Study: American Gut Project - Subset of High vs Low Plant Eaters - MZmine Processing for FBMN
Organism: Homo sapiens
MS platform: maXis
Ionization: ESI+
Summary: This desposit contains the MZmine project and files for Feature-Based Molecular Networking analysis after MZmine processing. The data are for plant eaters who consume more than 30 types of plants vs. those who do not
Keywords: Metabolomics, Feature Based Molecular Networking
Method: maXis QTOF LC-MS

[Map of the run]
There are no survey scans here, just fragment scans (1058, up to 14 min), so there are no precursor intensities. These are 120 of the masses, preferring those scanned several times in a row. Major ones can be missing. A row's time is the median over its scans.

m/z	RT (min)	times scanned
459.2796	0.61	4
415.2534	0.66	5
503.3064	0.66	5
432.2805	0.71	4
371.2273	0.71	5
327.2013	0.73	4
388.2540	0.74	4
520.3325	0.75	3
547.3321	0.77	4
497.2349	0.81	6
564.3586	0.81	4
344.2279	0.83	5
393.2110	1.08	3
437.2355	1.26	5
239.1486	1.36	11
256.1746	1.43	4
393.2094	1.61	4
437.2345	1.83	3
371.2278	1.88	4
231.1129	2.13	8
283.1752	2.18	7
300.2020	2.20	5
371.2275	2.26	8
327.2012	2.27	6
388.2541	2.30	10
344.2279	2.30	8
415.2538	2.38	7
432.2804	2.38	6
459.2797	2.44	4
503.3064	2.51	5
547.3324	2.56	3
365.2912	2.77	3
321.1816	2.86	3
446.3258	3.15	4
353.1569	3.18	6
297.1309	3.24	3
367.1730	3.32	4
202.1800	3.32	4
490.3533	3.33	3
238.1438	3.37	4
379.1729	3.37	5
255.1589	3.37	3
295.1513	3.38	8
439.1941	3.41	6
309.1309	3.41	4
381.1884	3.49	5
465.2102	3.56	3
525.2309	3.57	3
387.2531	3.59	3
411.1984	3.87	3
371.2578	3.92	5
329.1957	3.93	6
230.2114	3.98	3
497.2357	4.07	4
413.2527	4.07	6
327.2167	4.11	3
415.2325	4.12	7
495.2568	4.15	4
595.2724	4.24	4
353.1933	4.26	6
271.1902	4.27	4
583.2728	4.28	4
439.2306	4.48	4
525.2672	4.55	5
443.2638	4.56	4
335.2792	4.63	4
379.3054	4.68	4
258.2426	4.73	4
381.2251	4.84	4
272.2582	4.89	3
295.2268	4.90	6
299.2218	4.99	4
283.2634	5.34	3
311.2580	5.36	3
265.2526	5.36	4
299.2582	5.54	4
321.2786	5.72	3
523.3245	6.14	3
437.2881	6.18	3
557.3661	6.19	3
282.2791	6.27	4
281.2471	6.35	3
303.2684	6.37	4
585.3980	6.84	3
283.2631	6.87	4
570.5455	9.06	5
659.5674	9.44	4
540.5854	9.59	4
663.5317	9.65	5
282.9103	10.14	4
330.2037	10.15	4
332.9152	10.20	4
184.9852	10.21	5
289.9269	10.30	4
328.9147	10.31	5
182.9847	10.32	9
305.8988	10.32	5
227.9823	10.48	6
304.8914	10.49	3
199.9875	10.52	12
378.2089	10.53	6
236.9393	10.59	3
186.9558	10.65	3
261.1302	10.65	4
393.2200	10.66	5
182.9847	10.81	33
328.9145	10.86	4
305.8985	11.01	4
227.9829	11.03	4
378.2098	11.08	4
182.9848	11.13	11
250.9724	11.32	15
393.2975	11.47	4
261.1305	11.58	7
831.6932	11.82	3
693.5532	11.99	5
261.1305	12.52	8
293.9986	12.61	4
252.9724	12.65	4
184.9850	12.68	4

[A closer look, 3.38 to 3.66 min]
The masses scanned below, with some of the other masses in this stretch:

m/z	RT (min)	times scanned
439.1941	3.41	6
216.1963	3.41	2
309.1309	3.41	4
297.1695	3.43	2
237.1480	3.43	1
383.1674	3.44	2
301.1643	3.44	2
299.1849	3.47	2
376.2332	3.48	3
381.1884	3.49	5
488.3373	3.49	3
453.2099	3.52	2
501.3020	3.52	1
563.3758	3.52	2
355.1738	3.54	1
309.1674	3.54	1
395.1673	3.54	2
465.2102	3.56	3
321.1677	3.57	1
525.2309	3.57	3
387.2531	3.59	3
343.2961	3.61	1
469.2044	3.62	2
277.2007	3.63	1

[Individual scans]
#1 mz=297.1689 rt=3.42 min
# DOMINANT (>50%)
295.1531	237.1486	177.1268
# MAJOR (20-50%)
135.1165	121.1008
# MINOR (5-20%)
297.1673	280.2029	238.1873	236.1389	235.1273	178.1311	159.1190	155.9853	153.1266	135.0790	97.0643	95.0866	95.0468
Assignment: Best ion formula, uncertain: C16H25O5+.

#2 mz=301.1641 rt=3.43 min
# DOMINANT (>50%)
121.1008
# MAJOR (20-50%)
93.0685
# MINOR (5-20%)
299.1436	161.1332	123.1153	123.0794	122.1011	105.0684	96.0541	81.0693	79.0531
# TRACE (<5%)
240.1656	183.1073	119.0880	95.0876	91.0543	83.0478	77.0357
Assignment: Ion C15H25O6+, likely [M+H]+ of C15H24O6; structure open. A better scan would help confirm this.
Peak assignments: 79.0531 C6H7+; 81.0693 C6H9+; 83.0478 C5H7O+; 91.0543 C7H7+; 93.0685 C7H9+; 105.0684 C8H9+ (loss of C7H16O6); 121.1008 C9H13+ (loss of C6H12O6); 123.0794 C8H11O+ (loss of C7H14O5); 123.1153 C9H15+ (loss of C6H10O6)

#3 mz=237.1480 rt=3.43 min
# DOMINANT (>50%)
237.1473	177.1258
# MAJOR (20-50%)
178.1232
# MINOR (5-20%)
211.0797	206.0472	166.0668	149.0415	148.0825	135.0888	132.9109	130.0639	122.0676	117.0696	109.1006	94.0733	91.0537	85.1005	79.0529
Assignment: Best ion formula, uncertain: C14H21O3+.

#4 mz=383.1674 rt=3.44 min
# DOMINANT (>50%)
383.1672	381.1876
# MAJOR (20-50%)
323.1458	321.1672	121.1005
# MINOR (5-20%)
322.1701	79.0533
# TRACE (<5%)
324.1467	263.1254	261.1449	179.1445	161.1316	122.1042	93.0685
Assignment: Ion C17H28NaO8+, likely [M+Na]+ of C17H28O8; structure open.

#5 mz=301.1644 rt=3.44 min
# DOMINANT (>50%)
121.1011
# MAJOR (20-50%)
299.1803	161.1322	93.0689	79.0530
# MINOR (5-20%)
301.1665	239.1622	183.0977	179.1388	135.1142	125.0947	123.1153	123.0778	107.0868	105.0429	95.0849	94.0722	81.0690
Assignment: Ion C15H25O6+, likely [M+H]+ of C15H24O6; structure open. A better scan would help confirm this.
Peak assignments: 79.0530 C6H7+; 81.0690 C6H9+; 93.0689 C7H9+; 95.0849 C7H11+; 121.1011 C9H13+ (loss of C6H12O6); 123.1153 C9H15+ (loss of C6H10O6); 125.0947 C8H13O+ (loss of C7H12O5); 161.1322 C12H17+ (loss of C3H8O6); 239.1622 C14H23O3+ (loss of CH2O3); 301.1665 C15H25O6+ precursor

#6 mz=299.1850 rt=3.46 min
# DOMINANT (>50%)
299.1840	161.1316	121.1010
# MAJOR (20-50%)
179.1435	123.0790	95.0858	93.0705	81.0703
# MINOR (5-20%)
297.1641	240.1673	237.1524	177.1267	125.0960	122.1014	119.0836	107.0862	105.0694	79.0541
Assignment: Tentatively Artemether, COC1OC2OC3(C)CCC4C(C)CCC(C1C)C24OO3 (C16H26O5, [M+H]+).
Chance of each structure for C16H26O5 [M+H]+: Artemether, COC1OC2OC3(C)CCC4C(C)CCC(C1C)C24OO3 (56%); COC1OC(OC(C)=O)C23OCCC2C(C)CCC3C1C (9%); CC1(C)OC2CCC3(C)OC(=O)OCC3C2(C)CCC1O (4%); something else (31%)
Peak assignments: 79.0541 C6H7+; 81.0703 C6H9+; 95.0858 C7H11+; 105.0694 C8H9+ (loss of C8H18O5); 121.1010 C9H13+ (loss of C7H14O5); 123.0790 C8H11O+ (loss of C8H16O4); 125.0960 C8H13O+ (loss of C8H14O4); 161.1316 C12H17+ (loss of C4H10O5); 177.1267 C12H17O+ (loss of C4H10O4); 299.1840 C16H27O5+ precursor

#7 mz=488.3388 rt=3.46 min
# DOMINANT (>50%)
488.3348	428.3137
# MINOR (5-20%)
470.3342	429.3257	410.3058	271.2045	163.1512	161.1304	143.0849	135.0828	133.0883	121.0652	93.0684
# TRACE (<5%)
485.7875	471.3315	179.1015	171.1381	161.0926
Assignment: Best ion formula, uncertain: C29H46NO5+. A better scan would help confirm this.
Peak assignments: 121.0652 C8H9O+; 143.0849 C11H11+; 271.2045 C19H27O+; 428.3137 C27H42NO3+ (loss of C2H4O2); 488.3348 C29H46NO5+ precursor

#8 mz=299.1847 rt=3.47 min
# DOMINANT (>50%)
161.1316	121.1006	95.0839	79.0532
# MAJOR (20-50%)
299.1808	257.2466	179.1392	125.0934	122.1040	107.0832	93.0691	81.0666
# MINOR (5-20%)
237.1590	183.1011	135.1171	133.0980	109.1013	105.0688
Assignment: Best ion formula, uncertain: C16H27O5+.
Chance of each structure for C16H26O5 [M+H]+: CC(=O)OCCCC(=O)C1(C)CC(OC(C)=O)CC1(C)C (15%); COC1OC(OC(C)=O)C23OCCC2C(C)CCC3C1C (7%); something else (78%)
Peak assignments: 79.0532 C6H7+; 93.0691 C7H9+; 105.0688 C8H9+ (loss of C8H18O5); 109.1013 C8H13+ (loss of C8H14O5); 121.1006 C9H13+ (loss of C7H14O5); 135.1171 C10H15+ (loss of C6H12O5); 161.1316 C12H17+ (loss of C4H10O5); 183.1011 C10H15O3+ (loss of C6H12O2); 299.1808 C16H27O5+ precursor

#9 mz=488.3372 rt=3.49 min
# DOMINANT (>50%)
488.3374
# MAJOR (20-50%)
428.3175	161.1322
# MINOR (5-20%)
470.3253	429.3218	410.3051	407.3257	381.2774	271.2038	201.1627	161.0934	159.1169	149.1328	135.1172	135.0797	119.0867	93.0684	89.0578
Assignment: Ion formula C29H46NO5+; adduct and structure open.
Peak assignments: 135.0797 C9H11O+; 159.1169 C12H15+; 161.1322 C12H17+; 201.1627 C15H21+; 271.2038 C19H27O+; 381.2774 C26H37O2+ (loss of C3H9NO3); 470.3253 C29H44NO4+ (loss of H2O); 488.3374 C29H46NO5+ precursor

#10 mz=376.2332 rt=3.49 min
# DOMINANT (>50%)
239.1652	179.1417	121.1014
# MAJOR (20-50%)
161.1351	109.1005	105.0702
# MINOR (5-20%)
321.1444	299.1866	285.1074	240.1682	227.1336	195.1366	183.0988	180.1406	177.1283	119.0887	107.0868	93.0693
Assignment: Best ion formula, uncertain: C18H34NO7+.
Peak assignments: 93.0693 C7H9+; 105.0702 C8H9+; 109.1005 C8H13+; 121.1014 C9H13+; 179.1417 C12H19O+ (loss of C6H15NO6); 195.1366 C12H19O2+ (loss of C6H15NO5); 239.1652 C17H21N+•

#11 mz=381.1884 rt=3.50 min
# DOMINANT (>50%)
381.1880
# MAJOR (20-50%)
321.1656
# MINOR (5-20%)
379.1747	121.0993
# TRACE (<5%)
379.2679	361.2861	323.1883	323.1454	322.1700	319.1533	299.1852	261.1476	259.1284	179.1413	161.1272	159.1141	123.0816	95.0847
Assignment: Best ion formula, uncertain: C18H30NaO7+.
Peak assignments: 95.0847 C7H11+; 179.1413 C12H19O+; 259.1284 C14H20NaO3+ (loss of C4H10O4); 261.1476 C16H21O3+; 321.1656 C16H26NaO5+ (loss of C2H4O2); 323.1454 C15H24NaO6+ (loss of C3H6O); 381.1880 C18H30NaO7+ precursor

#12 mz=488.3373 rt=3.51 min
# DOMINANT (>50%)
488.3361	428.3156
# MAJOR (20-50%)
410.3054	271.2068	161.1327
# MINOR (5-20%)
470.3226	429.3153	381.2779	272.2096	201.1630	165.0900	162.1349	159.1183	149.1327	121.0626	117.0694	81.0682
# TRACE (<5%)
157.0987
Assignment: Ion formula C29H46NO5+; adduct and structure open. A better scan would help confirm this.

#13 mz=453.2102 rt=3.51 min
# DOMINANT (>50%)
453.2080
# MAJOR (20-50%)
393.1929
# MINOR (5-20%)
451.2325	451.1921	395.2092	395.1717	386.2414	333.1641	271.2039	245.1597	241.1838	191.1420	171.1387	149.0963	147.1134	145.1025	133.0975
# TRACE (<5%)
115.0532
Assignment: Best ion formula, uncertain: C21H34NaO9+. A better scan would help confirm this.

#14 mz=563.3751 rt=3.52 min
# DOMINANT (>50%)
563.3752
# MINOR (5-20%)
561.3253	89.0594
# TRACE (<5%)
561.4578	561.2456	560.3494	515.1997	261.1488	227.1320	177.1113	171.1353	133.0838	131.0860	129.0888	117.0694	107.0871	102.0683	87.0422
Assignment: Best ion formula, uncertain: C27H56NaO10+. This ion alone may not settle the call.

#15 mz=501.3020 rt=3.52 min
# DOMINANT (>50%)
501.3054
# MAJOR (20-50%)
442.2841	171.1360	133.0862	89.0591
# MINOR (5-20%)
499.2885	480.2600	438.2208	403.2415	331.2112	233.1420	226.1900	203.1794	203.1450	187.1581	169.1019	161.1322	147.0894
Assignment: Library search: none. No formula scored well. Low-mass fragments fit 161.1322 C12H17+, 89.0591 C4H9O2+. Commonly read as 89.0591 (polyethylene glycol unit), though other structures fit.

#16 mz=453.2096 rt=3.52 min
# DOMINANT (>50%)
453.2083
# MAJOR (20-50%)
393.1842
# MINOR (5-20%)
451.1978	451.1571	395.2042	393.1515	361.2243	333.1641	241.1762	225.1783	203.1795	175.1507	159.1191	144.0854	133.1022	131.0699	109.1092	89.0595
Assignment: Best ion formula, uncertain: C21H34NaO9+.

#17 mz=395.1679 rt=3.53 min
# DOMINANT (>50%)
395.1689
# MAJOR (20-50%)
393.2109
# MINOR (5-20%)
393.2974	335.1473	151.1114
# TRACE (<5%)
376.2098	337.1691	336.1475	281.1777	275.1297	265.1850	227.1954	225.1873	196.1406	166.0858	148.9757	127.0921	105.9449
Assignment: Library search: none. No formula scored well. Low-mass fragments fit 166.0858 C9H12NO2+, 151.1114 C10H15O+.

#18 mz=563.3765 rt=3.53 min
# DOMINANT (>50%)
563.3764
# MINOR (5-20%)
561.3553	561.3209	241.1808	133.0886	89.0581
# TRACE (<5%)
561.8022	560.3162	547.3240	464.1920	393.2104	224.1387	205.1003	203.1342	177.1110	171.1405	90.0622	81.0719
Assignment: Best ion formula, uncertain: C27H56NaO10+. This ion alone may not settle the call.

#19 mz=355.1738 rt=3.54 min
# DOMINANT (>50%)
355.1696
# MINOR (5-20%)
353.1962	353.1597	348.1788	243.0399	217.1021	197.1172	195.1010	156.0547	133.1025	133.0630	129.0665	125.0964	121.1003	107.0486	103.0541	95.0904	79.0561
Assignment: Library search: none. No formula scored well. Low-mass fragments fit 156.0547 C9H6N3+, 121.1003 C9H13+, 107.0486 C7H7O+, 103.0541 C8H7+.

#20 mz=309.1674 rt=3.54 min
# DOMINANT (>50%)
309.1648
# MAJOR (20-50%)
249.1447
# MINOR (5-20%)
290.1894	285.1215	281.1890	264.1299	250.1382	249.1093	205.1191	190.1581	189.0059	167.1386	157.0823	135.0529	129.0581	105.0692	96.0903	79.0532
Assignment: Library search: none. No formula scored well. Mass differences fit C2H4O2 to 249.1447. Low-mass fragments fit 105.0692 C8H9+.

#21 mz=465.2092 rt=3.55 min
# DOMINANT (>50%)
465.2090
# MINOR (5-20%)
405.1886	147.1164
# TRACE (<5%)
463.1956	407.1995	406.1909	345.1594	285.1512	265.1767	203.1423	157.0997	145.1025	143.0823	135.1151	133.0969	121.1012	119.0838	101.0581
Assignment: Ion formula C22H34NaO9+; adduct and structure open. A better scan would help confirm this.
Peak assignments: 121.1012 C9H13+; 147.1164 C11H15+; 157.0997 C12H13+; 203.1423 C14H19O+; 265.1767 C14H26NaO3+; 405.1886 C22H29O7+; 465.2090 C22H34NaO9+ precursor

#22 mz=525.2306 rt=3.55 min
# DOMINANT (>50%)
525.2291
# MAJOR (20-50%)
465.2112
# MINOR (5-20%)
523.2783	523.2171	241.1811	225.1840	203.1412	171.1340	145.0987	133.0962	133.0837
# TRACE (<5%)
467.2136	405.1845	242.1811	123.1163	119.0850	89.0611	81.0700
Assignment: Best ion formula, uncertain: C24H38NaO11+.

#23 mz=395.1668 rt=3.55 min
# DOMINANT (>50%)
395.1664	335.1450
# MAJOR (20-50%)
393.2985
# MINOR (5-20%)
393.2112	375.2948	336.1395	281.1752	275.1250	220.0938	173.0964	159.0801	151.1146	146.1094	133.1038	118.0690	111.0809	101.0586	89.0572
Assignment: Best ion formula, uncertain: C18H28NaO8+.

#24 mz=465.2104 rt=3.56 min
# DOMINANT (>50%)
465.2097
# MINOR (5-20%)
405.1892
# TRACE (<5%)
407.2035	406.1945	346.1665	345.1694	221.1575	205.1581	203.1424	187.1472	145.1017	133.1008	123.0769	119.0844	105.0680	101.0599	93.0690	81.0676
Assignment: Best ion formula, uncertain: C22H34NaO9+. A better scan would help confirm this.
Peak assignments: 93.0690 C7H9+; 101.0599 C5H9O2+; 119.0844 C9H11+; 123.0769 C6H12NaO+; 133.1008 C10H13+; 187.1472 C14H19+; 203.1424 C14H19O+; 205.1581 C14H21O+; 405.1892 C22H29O7+; 465.2097 C22H34NaO9+ precursor

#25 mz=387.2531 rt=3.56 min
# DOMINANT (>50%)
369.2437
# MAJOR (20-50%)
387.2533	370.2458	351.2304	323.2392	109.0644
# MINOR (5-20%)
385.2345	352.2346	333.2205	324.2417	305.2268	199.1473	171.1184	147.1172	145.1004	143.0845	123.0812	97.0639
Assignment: Ion formula C24H35O4+; adduct and structure open. A better scan would help confirm this.

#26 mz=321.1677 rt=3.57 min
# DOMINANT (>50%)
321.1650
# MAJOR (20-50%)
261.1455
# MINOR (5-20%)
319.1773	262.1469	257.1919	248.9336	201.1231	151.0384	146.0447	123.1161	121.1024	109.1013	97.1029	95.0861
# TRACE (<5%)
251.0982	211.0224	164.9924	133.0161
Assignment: Best ion formula, uncertain: C16H26NaO5+. A better scan would help confirm this.

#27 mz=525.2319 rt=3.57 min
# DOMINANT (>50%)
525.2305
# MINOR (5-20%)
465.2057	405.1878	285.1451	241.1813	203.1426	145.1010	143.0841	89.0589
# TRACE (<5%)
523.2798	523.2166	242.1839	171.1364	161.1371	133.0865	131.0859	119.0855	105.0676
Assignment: Ion C24H38NaO11+, likely [M+Na]+ of C24H38O11; structure open.
Peak assignments: 89.0589 C4H9O2+; 119.0855 C9H11+; 143.0841 C11H11+; 145.1010 C11H13+; 171.1364 C10H19O2+; 203.1426 C14H19O+; 285.1451 C16H22NaO3+; 465.2057 C22H34NaO9+ (loss of C2H4O2); 525.2305 C24H38NaO11+ precursor

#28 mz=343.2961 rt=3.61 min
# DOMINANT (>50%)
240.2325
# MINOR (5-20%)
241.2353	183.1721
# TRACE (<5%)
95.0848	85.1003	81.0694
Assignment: Ion formula C19H39N2O3+; adduct and structure open. A better scan would help confirm this.

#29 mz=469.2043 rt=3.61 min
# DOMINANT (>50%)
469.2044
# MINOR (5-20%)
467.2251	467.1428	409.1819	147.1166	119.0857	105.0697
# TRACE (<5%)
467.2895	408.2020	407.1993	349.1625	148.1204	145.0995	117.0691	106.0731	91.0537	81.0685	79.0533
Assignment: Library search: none. No formula scored well. Mass differences fit C2H4O2 to 409.1819, C12H20O10 to 145.0995. Low-mass fragments fit 147.1166 C11H15+, 117.0691 C9H9+, 105.0697 C8H9+, 91.0537 C7H7+, 79.0533 C6H7+. Commonly read as 91.0537 (benzyl or tropylium), though other structures fit.

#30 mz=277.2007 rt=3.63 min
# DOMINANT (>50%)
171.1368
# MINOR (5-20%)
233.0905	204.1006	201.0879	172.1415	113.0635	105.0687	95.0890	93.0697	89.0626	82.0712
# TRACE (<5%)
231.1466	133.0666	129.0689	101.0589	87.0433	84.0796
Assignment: Best ion formula, uncertain: C14H29O5+. This spectrum alone may not be enough to confirm it.
Chance of each structure for C14H28O5 [M+H]+: 2-[2-(2-hydroxyethoxy)ethoxy]ethyl 2-propylpentanoate, CCCC(CCC)C(=O)OCCOCCOCCO (6%); 2-[2-(2-hydroxyethoxy)ethoxy]ethyl 2-ethylhexanoate, CCCCC(CC)C(=O)OCCOCCOCCO (5%); something else (89%)
Peak assignments: 93.0697 C7H9+; 101.0589 C5H9O2+ (loss of C9H20O3); 105.0687 C8H9+; 129.0689 C10H9+; 171.1368 C10H19O2+ (loss of C4H10O3)

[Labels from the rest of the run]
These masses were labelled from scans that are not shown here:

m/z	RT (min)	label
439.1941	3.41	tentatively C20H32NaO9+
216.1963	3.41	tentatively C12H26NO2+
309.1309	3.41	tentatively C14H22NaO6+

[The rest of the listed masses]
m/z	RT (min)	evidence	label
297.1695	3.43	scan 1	tentatively C16H25O5+
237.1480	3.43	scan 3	tentatively C14H21O3+
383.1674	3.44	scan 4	probably C17H28O8 [M+Na]+
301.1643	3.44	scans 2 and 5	probably C15H24O6 [M+H]+
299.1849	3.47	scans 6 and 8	tentatively Artemether, C16H26O5 [M+H]+
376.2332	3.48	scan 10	tentatively C18H34NO7+
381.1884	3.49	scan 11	tentatively C18H30NaO7+
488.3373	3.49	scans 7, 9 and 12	tentatively C29H46NO5+
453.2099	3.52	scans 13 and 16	tentatively C21H34NaO9+
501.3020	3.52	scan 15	unknown
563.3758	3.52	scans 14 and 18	tentatively C27H56NaO10+
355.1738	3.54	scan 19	unknown
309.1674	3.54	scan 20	unknown
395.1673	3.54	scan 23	tentatively C18H28NaO8+
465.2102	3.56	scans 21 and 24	probably C22H34NaO9+
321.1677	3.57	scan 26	tentatively C16H26NaO5+
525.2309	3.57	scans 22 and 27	probably C24H38O11 [M+Na]+
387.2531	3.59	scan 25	probably C24H35O4+
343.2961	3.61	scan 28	probably C19H39N2O3+
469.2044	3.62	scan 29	unknown
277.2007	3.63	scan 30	tentatively C14H29O5+